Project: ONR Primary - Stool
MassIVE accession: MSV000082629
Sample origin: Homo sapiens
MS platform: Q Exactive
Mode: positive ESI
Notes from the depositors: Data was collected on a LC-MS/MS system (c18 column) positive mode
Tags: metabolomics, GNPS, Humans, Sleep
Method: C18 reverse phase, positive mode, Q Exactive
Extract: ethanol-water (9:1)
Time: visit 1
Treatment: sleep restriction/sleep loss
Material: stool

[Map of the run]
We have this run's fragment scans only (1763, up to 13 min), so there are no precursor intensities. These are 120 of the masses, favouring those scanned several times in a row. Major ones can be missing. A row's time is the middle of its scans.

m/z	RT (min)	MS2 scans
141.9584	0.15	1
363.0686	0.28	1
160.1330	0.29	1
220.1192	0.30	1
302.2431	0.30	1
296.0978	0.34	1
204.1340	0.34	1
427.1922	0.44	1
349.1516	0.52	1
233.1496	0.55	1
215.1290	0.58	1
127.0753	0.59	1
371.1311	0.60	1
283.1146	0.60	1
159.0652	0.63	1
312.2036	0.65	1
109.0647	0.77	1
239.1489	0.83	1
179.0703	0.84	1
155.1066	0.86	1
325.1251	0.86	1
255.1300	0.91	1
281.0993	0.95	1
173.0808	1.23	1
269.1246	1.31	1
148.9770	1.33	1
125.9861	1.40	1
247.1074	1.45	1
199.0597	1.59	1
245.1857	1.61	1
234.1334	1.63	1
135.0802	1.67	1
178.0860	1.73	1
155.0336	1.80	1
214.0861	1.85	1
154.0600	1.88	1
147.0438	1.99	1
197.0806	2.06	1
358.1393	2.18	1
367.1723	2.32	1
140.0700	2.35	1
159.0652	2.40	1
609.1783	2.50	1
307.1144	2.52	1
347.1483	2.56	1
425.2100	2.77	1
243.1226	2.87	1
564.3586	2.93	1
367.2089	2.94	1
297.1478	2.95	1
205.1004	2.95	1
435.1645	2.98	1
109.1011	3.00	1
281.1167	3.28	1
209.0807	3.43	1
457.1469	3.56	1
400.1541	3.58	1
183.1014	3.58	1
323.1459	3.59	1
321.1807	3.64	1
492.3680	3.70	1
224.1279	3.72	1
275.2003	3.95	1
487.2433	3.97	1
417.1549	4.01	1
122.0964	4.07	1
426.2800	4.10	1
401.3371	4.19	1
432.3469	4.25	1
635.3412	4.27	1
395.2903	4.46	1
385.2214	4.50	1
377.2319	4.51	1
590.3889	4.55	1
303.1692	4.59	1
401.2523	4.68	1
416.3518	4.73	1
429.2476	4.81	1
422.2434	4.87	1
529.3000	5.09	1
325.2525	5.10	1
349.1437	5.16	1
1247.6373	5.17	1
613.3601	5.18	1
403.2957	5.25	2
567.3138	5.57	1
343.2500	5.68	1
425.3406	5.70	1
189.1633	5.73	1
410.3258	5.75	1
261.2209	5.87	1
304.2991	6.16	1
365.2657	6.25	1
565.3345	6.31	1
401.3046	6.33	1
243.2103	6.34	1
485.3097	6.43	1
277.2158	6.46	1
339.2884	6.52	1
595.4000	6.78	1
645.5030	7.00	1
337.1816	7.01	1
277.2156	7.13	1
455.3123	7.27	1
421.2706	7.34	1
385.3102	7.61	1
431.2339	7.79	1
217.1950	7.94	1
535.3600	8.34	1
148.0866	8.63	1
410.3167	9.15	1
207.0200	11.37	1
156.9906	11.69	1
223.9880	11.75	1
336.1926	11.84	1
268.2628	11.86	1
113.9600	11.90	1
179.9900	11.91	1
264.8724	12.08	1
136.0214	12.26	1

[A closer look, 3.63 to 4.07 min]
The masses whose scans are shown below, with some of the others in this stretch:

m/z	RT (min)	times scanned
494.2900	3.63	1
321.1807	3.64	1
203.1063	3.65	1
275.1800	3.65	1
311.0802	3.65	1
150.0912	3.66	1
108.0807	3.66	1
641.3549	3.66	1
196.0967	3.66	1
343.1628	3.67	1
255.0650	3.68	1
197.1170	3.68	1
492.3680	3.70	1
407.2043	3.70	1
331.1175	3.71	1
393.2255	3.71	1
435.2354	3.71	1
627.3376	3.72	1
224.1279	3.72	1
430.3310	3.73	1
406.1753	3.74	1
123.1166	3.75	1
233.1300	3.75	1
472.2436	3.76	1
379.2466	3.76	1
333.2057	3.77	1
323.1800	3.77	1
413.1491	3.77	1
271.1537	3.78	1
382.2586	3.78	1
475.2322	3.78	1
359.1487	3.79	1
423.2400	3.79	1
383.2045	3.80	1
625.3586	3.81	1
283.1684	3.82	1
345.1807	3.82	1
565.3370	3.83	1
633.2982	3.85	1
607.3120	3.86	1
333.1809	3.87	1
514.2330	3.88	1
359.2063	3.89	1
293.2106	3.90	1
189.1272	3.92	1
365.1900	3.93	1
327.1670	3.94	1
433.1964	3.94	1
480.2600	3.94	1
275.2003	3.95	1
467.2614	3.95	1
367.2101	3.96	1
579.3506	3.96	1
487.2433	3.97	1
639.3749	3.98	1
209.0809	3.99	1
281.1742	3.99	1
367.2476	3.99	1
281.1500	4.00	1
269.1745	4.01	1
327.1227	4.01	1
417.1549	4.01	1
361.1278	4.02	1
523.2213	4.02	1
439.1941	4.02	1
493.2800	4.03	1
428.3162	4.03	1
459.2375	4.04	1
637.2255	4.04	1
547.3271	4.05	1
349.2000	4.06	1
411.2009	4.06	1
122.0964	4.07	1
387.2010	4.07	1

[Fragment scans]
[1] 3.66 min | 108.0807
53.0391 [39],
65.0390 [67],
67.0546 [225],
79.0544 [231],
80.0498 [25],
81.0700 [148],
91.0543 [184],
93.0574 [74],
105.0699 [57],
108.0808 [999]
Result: The ion is C7H10N+.
Peak assignments:
53.0391 C4H5+ (loss of C3H5N)
65.0390 C5H5+ (loss of C2H5N)
67.0546 C5H7+ (loss of C2H3N)
79.0544 C6H7+ (loss of CH3N)
80.0498 C5H6N+ (loss of C2H4)
81.0700 C6H9+ (loss of HCN)
91.0543 C7H7+ (loss of NH3)
93.0574 C6H7N+•
108.0808 C7H10N+ (precursor)

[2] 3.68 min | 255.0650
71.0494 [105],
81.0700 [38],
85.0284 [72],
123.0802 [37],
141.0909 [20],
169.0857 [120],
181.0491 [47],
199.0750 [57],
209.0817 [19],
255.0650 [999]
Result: The ion is C15H11O4+.

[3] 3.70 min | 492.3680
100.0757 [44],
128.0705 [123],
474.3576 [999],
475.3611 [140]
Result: Likely formula C29H49NO5 ([M+H]+, ion C29H50NO5+). Likely class: Steroids and steroid derivatives.
Peak assignments:
100.0757 C5H10NO+
128.0705 C6H10NO2+
474.3576 C29H48NO4+ (loss of H2O)

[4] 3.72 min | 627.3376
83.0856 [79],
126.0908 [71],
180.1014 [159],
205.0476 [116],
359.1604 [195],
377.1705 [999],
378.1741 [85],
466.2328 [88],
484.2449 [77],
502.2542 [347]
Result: Ion formula probably C33H47N4O8+.
Peak assignments:
83.0856 C6H11+
126.0908 C7H12NO+
180.1014 C10H14NO2+
205.0476 C9H7N3O3+•
359.1604 C19H23N2O5+
377.1705 C19H25N2O6+
466.2328 C26H32N3O5+
484.2449 C26H34N3O6+
502.2542 C26H36N3O7+

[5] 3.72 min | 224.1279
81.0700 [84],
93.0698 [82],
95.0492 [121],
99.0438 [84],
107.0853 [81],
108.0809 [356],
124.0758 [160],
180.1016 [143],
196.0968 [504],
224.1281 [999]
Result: The ion is C12H18NO3+.
Peak assignments:
81.0700 C6H9+
93.0698 C7H9+
95.0492 C6H7O+
99.0438 C5H7O2+
107.0853 C8H11+
108.0809 C7H10N+
124.0758 C7H10NO+
180.1016 C10H14NO2+ (loss of C2H4O)
196.0968 C10H14NO3+ (loss of C2H4)
224.1281 C12H18NO3+ (precursor)

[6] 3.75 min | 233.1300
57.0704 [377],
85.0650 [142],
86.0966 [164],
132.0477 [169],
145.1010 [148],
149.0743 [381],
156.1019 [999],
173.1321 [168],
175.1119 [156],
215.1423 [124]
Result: Fragments with one fitting formula: 156.1019 C8H14NO2+, 145.1010 C11H13+, 86.0966 C5H12N+, 85.0650 C5H9O+, 57.0704 C4H9+. Commonly read as 86.0966 (leucine or isoleucine immonium), though other structures fit.

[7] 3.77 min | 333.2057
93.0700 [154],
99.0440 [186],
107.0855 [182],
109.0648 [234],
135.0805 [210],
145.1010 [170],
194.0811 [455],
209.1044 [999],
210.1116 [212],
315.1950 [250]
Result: The ion is C20H29O4+.
Peak assignments:
93.0700 C7H9+
99.0440 C5H7O2+
107.0855 C8H11+
109.0648 C7H9O+
135.0805 C9H11O+
145.1010 C11H13+
315.1950 C20H27O3+ (loss of H2O)

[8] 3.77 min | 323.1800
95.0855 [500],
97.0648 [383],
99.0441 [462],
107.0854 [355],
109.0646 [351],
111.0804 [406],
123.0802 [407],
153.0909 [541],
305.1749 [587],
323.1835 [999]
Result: Fragments with one fitting formula: 123.0802 C8H11O+, 111.0804 C7H11O+, 109.0646 C7H9O+, 107.0854 C8H11+, 99.0441 C5H7O2+, 97.0648 C6H9O+, 95.0855 C7H11+.

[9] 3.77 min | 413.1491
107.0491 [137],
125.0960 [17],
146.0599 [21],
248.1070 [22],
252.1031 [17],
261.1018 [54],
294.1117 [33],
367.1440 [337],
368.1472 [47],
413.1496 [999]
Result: Likely formula C25H20N2O4 ([M+H]+, ion C25H21N2O4+).
Peak assignments:
107.0491 C7H7O+
146.0599 C9H8NO+
248.1070 C17H14NO+
261.1018 C17H13N2O+
294.1117 C18H16NO3+
367.1440 C24H19N2O2+ (loss of CH2O2)
413.1496 C25H21N2O4+ (precursor)

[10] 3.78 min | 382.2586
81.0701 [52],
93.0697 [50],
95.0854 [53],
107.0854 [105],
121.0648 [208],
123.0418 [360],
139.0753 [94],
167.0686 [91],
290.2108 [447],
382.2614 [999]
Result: Fragments with one fitting formula: 121.0648 C8H9O+, 107.0854 C8H11+, 95.0854 C7H11+, 93.0697 C7H9+, 81.0701 C6H9+.

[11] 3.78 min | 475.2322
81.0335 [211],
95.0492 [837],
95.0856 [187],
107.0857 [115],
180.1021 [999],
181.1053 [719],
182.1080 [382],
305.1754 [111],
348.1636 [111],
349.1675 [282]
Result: Ion formula probably C26H35O8+.

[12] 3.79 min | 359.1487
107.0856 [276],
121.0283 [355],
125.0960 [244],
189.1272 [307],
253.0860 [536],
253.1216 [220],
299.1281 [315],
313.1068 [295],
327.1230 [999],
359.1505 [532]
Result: The ion is C20H23O6+.
Peak assignments:
107.0856 C8H11+
121.0283 C7H5O2+
125.0960 C8H13O+
189.1272 C13H17O+
253.0860 C16H13O3+
253.1216 C17H17O2+
299.1281 C18H19O4+ (loss of C2H4O2)
313.1068 C18H17O5+ (loss of C2H6O)
327.1230 C19H19O5+ (loss of CH4O)
359.1505 C20H23O6+ (precursor)

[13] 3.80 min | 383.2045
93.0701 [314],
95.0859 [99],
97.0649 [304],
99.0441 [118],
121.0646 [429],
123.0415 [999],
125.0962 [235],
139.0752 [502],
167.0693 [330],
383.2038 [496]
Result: Fragments with one fitting formula: 125.0962 C8H13O+, 121.0646 C8H9O+, 99.0441 C5H7O2+, 97.0649 C6H9O+, 95.0859 C7H11+, 93.0701 C7H9+.

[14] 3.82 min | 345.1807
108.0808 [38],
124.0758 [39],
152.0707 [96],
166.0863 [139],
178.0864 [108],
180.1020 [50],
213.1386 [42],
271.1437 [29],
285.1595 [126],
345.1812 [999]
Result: Ion formula probably C19H25N2O4+.
Peak assignments:
108.0808 C7H10N+
124.0758 C7H10NO+
152.0707 C8H10NO2+
166.0863 C9H12NO2+
178.0864 C10H12NO2+
180.1020 C10H14NO2+
213.1386 C14H17N2+
271.1437 C16H19N2O2+ (loss of C3H6O2)
285.1595 C17H21N2O2+ (loss of C2H4O2)
345.1812 C19H25N2O4+ (precursor)

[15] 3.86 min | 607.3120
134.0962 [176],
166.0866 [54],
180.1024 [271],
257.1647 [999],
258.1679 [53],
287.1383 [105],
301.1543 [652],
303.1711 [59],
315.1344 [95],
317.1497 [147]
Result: Likely formula C33H42N4O7 ([M+H]+, ion C33H43N4O7+). Likely class: Tetrapyrroles and derivatives. A better scan would help confirm this.
Peak assignments:
134.0962 C9H12N+
166.0866 C9H12NO2+
180.1024 C10H14NO2+
257.1647 C16H21N2O+
287.1383 C16H19N2O3+
301.1543 C17H21N2O3+
303.1711 C17H23N2O3+
315.1344 C17H19N2O4+
317.1497 C17H21N2O4+

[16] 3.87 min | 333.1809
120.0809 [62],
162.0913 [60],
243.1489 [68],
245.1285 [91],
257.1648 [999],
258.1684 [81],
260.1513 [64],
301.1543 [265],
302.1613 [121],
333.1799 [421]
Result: Likely formula C18H24N2O4 ([M+H]+, ion C18H25N2O4+).
Peak assignments:
120.0809 C8H10N+
162.0913 C10H12NO+
243.1489 C15H19N2O+ (loss of C3H6O3)
245.1285 C14H17N2O2+ (loss of C4H8O2)
257.1648 C16H21N2O+ (loss of C2H4O3)
301.1543 C17H21N2O3+ (loss of CH4O)
302.1613 C17H22N2O3+•
333.1799 C18H25N2O4+ (precursor)

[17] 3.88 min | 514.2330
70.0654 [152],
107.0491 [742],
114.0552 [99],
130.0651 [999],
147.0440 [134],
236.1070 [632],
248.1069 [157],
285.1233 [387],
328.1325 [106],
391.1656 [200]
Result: Likely formula C30H31N3O5 ([M+H]+, ion C30H32N3O5+). Likely class: Carboxylic acids and derivatives.
Peak assignments:
70.0654 C4H8N+
107.0491 C7H7O+
114.0552 C5H8NO2+
130.0651 C9H8N+
147.0440 C9H7O2+
236.1070 C16H14NO+
248.1069 C17H14NO+
285.1233 C16H17N2O3+
328.1325 C22H18NO2+
391.1656 C23H23N2O4+

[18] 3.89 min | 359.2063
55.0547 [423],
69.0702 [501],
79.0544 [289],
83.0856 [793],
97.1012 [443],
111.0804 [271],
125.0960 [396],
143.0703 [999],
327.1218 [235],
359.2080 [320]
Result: Likely formula C18H30O7 ([M+H]+, ion C18H31O7+).
Peak assignments:
55.0547 C4H7+
69.0702 C5H9+
79.0544 C6H7+
83.0856 C6H11+
97.1012 C7H13+
111.0804 C7H11O+
125.0960 C8H13O+
143.0703 C7H11O3+
359.2080 C18H31O7+ (precursor)
Candidates for C18H30O7 [M+H]+, with the chance of each:
0.13 9-[(8-carboxyoctanoyl)oxy]-9-oxononanoic acid, O=C(O)CCCCCCCC(=O)OC(=O)CCCCCCCC(=O)O
0.87 something else

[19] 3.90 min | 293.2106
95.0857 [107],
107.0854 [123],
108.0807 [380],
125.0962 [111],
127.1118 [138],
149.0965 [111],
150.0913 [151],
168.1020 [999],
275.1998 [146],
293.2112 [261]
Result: The ion is C18H29O3+. Much of the strong signal is not assigned to this ion.

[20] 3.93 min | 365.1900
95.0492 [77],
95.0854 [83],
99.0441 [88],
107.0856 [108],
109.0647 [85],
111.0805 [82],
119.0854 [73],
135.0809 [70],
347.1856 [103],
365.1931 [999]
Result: Fragments with one fitting formula: 135.0809 C9H11O+, 119.0854 C9H11+, 111.0805 C7H11O+, 109.0647 C7H9O+, 107.0856 C8H11+, 99.0441 C5H7O2+, 95.0854 C7H11+, 95.0492 C6H7O+.

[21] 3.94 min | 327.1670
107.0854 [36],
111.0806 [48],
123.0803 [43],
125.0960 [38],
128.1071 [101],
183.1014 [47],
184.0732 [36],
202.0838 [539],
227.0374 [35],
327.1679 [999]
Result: Fragments with one fitting formula: 128.1071 C7H14NO+, 125.0960 C8H13O+, 123.0803 C8H11O+, 111.0806 C7H11O+, 107.0854 C8H11+.

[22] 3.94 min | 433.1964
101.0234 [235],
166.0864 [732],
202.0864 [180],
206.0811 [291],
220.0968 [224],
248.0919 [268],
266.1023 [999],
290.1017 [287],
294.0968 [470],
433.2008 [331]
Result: The ion is C22H29N2O7+.
Peak assignments:
101.0234 C4H5O3+
166.0864 C9H12NO2+
202.0864 C12H12NO2+
206.0811 C11H12NO3+
220.0968 C12H14NO3+
248.0919 C13H14NO4+
266.1023 C13H16NO5+
290.1017 C15H16NO5+
294.0968 C14H16NO6+
433.2008 C22H29N2O7+ (precursor)

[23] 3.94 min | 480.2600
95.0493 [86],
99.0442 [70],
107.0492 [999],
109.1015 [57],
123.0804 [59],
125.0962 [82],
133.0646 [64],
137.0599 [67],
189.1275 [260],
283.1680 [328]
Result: [M+NH4]+ of C25H34O8; probably OCC1OC(OC(CCCCc2ccc(O)cc2)CCc2ccc(O)cc2)C(O)C(O)C1O or a near isomer. Likely class: Diarylheptanoids.
Peak assignments:
95.0493 C6H7O+
99.0442 C5H7O2+
107.0492 C7H7O+
109.1015 C8H13+
123.0804 C8H11O+
125.0962 C8H13O+
133.0646 C9H9O+
137.0599 C8H9O2+
189.1275 C13H17O+

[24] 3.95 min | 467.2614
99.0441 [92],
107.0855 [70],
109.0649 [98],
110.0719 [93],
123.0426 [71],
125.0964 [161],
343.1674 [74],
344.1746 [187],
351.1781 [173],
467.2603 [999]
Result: Ion formula probably C23H40NaO8+. A better scan would help confirm this.
Peak assignments:
99.0441 C5H7O2+
107.0855 C8H11+
109.0649 C7H9O+
123.0426 C5H8NaO2+
125.0964 C8H13O+
351.1781 C17H28NaO6+
467.2603 C23H40NaO8+ (precursor)

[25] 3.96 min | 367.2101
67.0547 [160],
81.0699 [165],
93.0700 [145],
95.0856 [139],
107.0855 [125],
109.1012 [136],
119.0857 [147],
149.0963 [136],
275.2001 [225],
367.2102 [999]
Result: Ion formula probably C20H31O6+. A better scan would help confirm this.
Peak assignments:
67.0547 C5H7+
81.0699 C6H9+
93.0700 C7H9+
95.0856 C7H11+
107.0855 C8H11+
109.1012 C8H13+
119.0857 C9H11+
149.0963 C10H13O+
275.2001 C18H27O2+ (loss of C2H4O4)
367.2102 C20H31O6+ (precursor)

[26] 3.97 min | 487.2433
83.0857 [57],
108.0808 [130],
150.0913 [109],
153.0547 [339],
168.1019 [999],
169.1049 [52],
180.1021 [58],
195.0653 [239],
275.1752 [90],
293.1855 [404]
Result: Ranked ion formulas (unconfirmed): C26H35N2O7+ 0.65. Assuming C26H35N2O7+: fragments: 293.1855 C16H25N2O3+, 275.1752 C16H23N2O2+, 195.0653 C10H11O4+, 180.1021 C10H14NO2+, 168.1019 C9H14NO2+, 153.0547 C8H9O3+, 150.0913 C9H12NO+, 108.0808 C7H10N+, 83.0857 C6H11+.

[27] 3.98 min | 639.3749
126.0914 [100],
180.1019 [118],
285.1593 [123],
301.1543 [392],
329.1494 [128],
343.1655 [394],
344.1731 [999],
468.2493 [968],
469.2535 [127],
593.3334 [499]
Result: Ion formula probably C35H51N4O7+. Likely class: Tetrapyrroles and derivatives.
Peak assignments:
126.0914 C7H12NO+
180.1019 C10H14NO2+
285.1593 C17H21N2O2+
301.1543 C17H21N2O3+
329.1494 C18H21N2O4+
343.1655 C19H23N2O4+
344.1731 C19H24N2O4+•
468.2493 C26H34N3O5+
593.3334 C33H45N4O6+ (loss of C2H6O)

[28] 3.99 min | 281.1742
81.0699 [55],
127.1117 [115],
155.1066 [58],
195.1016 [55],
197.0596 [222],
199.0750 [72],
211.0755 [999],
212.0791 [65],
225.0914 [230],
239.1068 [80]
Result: The ion is C16H25O4+. A better scan would help confirm this. Much of the strong signal is not assigned to this ion.

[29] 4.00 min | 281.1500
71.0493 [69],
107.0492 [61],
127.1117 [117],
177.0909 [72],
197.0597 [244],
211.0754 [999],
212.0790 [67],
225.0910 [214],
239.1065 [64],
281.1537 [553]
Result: Ranked ion formulas (unconfirmed): C14H21N2O4+ 0.39. Fragments with one fitting formula: 127.1117 C8H15O+, 107.0492 C7H7O+, 71.0493 C4H7O+.

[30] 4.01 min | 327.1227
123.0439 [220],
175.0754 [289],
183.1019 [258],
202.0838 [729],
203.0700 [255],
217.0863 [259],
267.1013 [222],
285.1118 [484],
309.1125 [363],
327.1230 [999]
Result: The ion is C19H19O5+.
Peak assignments:
123.0439 C7H7O2+
175.0754 C11H11O2+
203.0700 C12H11O3+
217.0863 C13H13O3+
267.1013 C17H15O3+ (loss of C2H4O2)
285.1118 C17H17O4+ (loss of C2H2O)
309.1125 C19H17O4+ (loss of H2O)
327.1230 C19H19O5+ (precursor)

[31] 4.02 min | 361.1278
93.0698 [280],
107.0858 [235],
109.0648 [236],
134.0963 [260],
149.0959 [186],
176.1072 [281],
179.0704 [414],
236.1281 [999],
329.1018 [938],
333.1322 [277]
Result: The ion is C19H21O7+. A better scan would help confirm this.
Peak assignments:
93.0698 C7H9+
107.0858 C8H11+
109.0648 C7H9O+
149.0959 C10H13O+
179.0704 C10H11O3+
329.1018 C18H17O6+ (loss of CH4O)
333.1322 C18H21O6+ (loss of CO)

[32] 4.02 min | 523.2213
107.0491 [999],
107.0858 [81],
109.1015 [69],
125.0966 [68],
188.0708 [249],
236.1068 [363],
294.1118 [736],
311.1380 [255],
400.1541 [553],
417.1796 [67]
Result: Likely formula C32H30N2O5 ([M+H]+, ion C32H31N2O5+).
Peak assignments:
107.0491 C7H7O+
107.0858 C8H11+
109.1015 C8H13+
125.0966 C8H13O+
188.0708 C11H10NO2+
236.1068 C16H14NO+
294.1118 C18H16NO3+
311.1380 C18H19N2O3+
400.1541 C25H22NO4+
417.1796 C25H25N2O4+

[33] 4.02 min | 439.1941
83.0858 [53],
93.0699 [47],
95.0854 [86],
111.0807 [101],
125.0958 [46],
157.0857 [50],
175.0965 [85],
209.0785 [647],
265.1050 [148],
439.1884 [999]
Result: Ranked ion formulas (unconfirmed): C20H32NaO9+ 0.16. Fragments with one fitting formula: 157.0857 C8H13O3+, 111.0807 C7H11O+, 95.0854 C7H11+, 93.0699 C7H9+, 83.0858 C6H11+.

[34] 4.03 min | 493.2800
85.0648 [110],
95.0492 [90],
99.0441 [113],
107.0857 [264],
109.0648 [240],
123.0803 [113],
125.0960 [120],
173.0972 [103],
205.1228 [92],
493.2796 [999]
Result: Fragments with one fitting formula: 125.0960 C8H13O+, 123.0803 C8H11O+, 109.0648 C7H9O+, 107.0857 C8H11+, 99.0441 C5H7O2+, 95.0492 C6H7O+, 85.0648 C5H9O+.

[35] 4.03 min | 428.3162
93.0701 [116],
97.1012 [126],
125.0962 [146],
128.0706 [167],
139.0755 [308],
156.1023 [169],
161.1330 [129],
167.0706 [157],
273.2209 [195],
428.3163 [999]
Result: Ion formula probably C27H42NO3+. A better scan would help confirm this.
Peak assignments:
93.0701 C7H9+
97.1012 C7H13+
125.0962 C8H13O+
128.0706 C6H10NO2+
139.0755 C8H11O2+
156.1023 C8H14NO2+
161.1330 C12H17+
167.0706 C9H11O3+
273.2209 C19H29O+
428.3163 C27H42NO3+ (precursor)

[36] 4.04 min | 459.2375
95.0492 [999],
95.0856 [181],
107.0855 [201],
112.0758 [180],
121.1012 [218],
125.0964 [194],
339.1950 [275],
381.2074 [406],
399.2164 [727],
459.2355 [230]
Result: The ion is C26H35O7+.
Peak assignments:
95.0492 C6H7O+
95.0856 C7H11+
107.0855 C8H11+
121.1012 C9H13+
125.0964 C8H13O+
339.1950 C22H27O3+
381.2074 C24H29O4+ (loss of C2H6O3)
399.2164 C24H31O5+ (loss of C2H4O2)
459.2355 C26H35O7+ (precursor)

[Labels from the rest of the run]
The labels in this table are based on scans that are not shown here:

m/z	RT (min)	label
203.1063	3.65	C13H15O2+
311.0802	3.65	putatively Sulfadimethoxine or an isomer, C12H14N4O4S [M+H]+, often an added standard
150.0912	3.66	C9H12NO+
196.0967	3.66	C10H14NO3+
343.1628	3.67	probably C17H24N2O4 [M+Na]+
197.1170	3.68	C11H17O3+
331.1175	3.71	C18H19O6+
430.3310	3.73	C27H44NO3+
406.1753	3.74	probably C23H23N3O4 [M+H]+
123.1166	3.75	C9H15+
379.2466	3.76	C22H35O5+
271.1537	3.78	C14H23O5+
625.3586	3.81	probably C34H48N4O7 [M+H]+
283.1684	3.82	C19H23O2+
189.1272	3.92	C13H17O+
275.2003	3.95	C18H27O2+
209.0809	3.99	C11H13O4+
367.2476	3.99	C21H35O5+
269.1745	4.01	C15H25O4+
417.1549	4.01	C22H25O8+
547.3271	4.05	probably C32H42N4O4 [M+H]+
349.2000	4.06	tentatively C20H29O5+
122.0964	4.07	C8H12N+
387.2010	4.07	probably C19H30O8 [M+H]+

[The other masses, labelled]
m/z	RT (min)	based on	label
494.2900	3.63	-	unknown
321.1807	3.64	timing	probably [M+H]+ of the molecule that gives 343.1628 (C17H24N2O4)
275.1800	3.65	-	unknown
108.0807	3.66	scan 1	C7H10N+
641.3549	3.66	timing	probably [2M+H]+ of the molecule that gives 343.1628 (C17H24N2O4)
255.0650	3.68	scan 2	probably C15H11O4+
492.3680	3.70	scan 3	probably C29H49NO5 [M+H]+
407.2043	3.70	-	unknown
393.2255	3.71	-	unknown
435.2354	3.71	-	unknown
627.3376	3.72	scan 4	tentatively C33H47N4O8+
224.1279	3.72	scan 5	C12H18NO3+
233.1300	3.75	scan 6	unknown
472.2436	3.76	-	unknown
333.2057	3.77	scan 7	C20H29O4+
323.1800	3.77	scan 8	unknown
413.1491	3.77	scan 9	probably C25H20N2O4 [M+H]+
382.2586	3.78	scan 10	unknown
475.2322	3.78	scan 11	tentatively C26H35O8+
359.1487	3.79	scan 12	C20H23O6+
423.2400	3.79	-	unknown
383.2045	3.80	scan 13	unknown
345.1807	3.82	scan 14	tentatively C19H25N2O4+
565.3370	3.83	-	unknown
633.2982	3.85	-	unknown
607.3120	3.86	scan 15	probably C33H42N4O7 [M+H]+
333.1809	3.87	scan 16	probably C18H24N2O4 [M+H]+
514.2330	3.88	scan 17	probably C30H31N3O5 [M+H]+
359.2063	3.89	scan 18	probably C18H30O7 [M+H]+
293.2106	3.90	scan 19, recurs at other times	probably C18H29O3+ (the spectrum may be mixed) (perhaps background, or a peak's tail)
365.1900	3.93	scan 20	unknown
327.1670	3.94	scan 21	unknown
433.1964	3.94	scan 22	C22H29N2O7+
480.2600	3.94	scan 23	likely OCC1OC(OC(CCCCc2ccc(O)cc2)CCc2ccc(O)cc2)C(O)C(O)C1O or an isomer, C25H34O8 [M+NH4]+
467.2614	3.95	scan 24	tentatively C23H40NaO8+
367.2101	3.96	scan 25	tentatively C20H31O6+
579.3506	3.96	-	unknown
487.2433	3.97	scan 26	unknown
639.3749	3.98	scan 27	tentatively C35H51N4O7+
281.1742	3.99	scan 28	probably C16H25O4+ (the spectrum may be mixed)
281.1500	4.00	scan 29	unknown
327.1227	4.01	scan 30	C19H19O5+
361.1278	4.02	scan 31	probably C19H21O7+
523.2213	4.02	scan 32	probably C32H30N2O5 [M+H]+
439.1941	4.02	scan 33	unknown
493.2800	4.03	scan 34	unknown
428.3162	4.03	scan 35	tentatively C27H42NO3+
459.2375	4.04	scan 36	C26H35O7+
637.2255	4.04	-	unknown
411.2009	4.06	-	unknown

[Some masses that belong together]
- At 3.67 min, 3 masses probably come from one molecule, C17H24N2O4: 343.1628 [M+Na]+, 321.1807 [M+H]+ and 641.3549 [2M+H]+.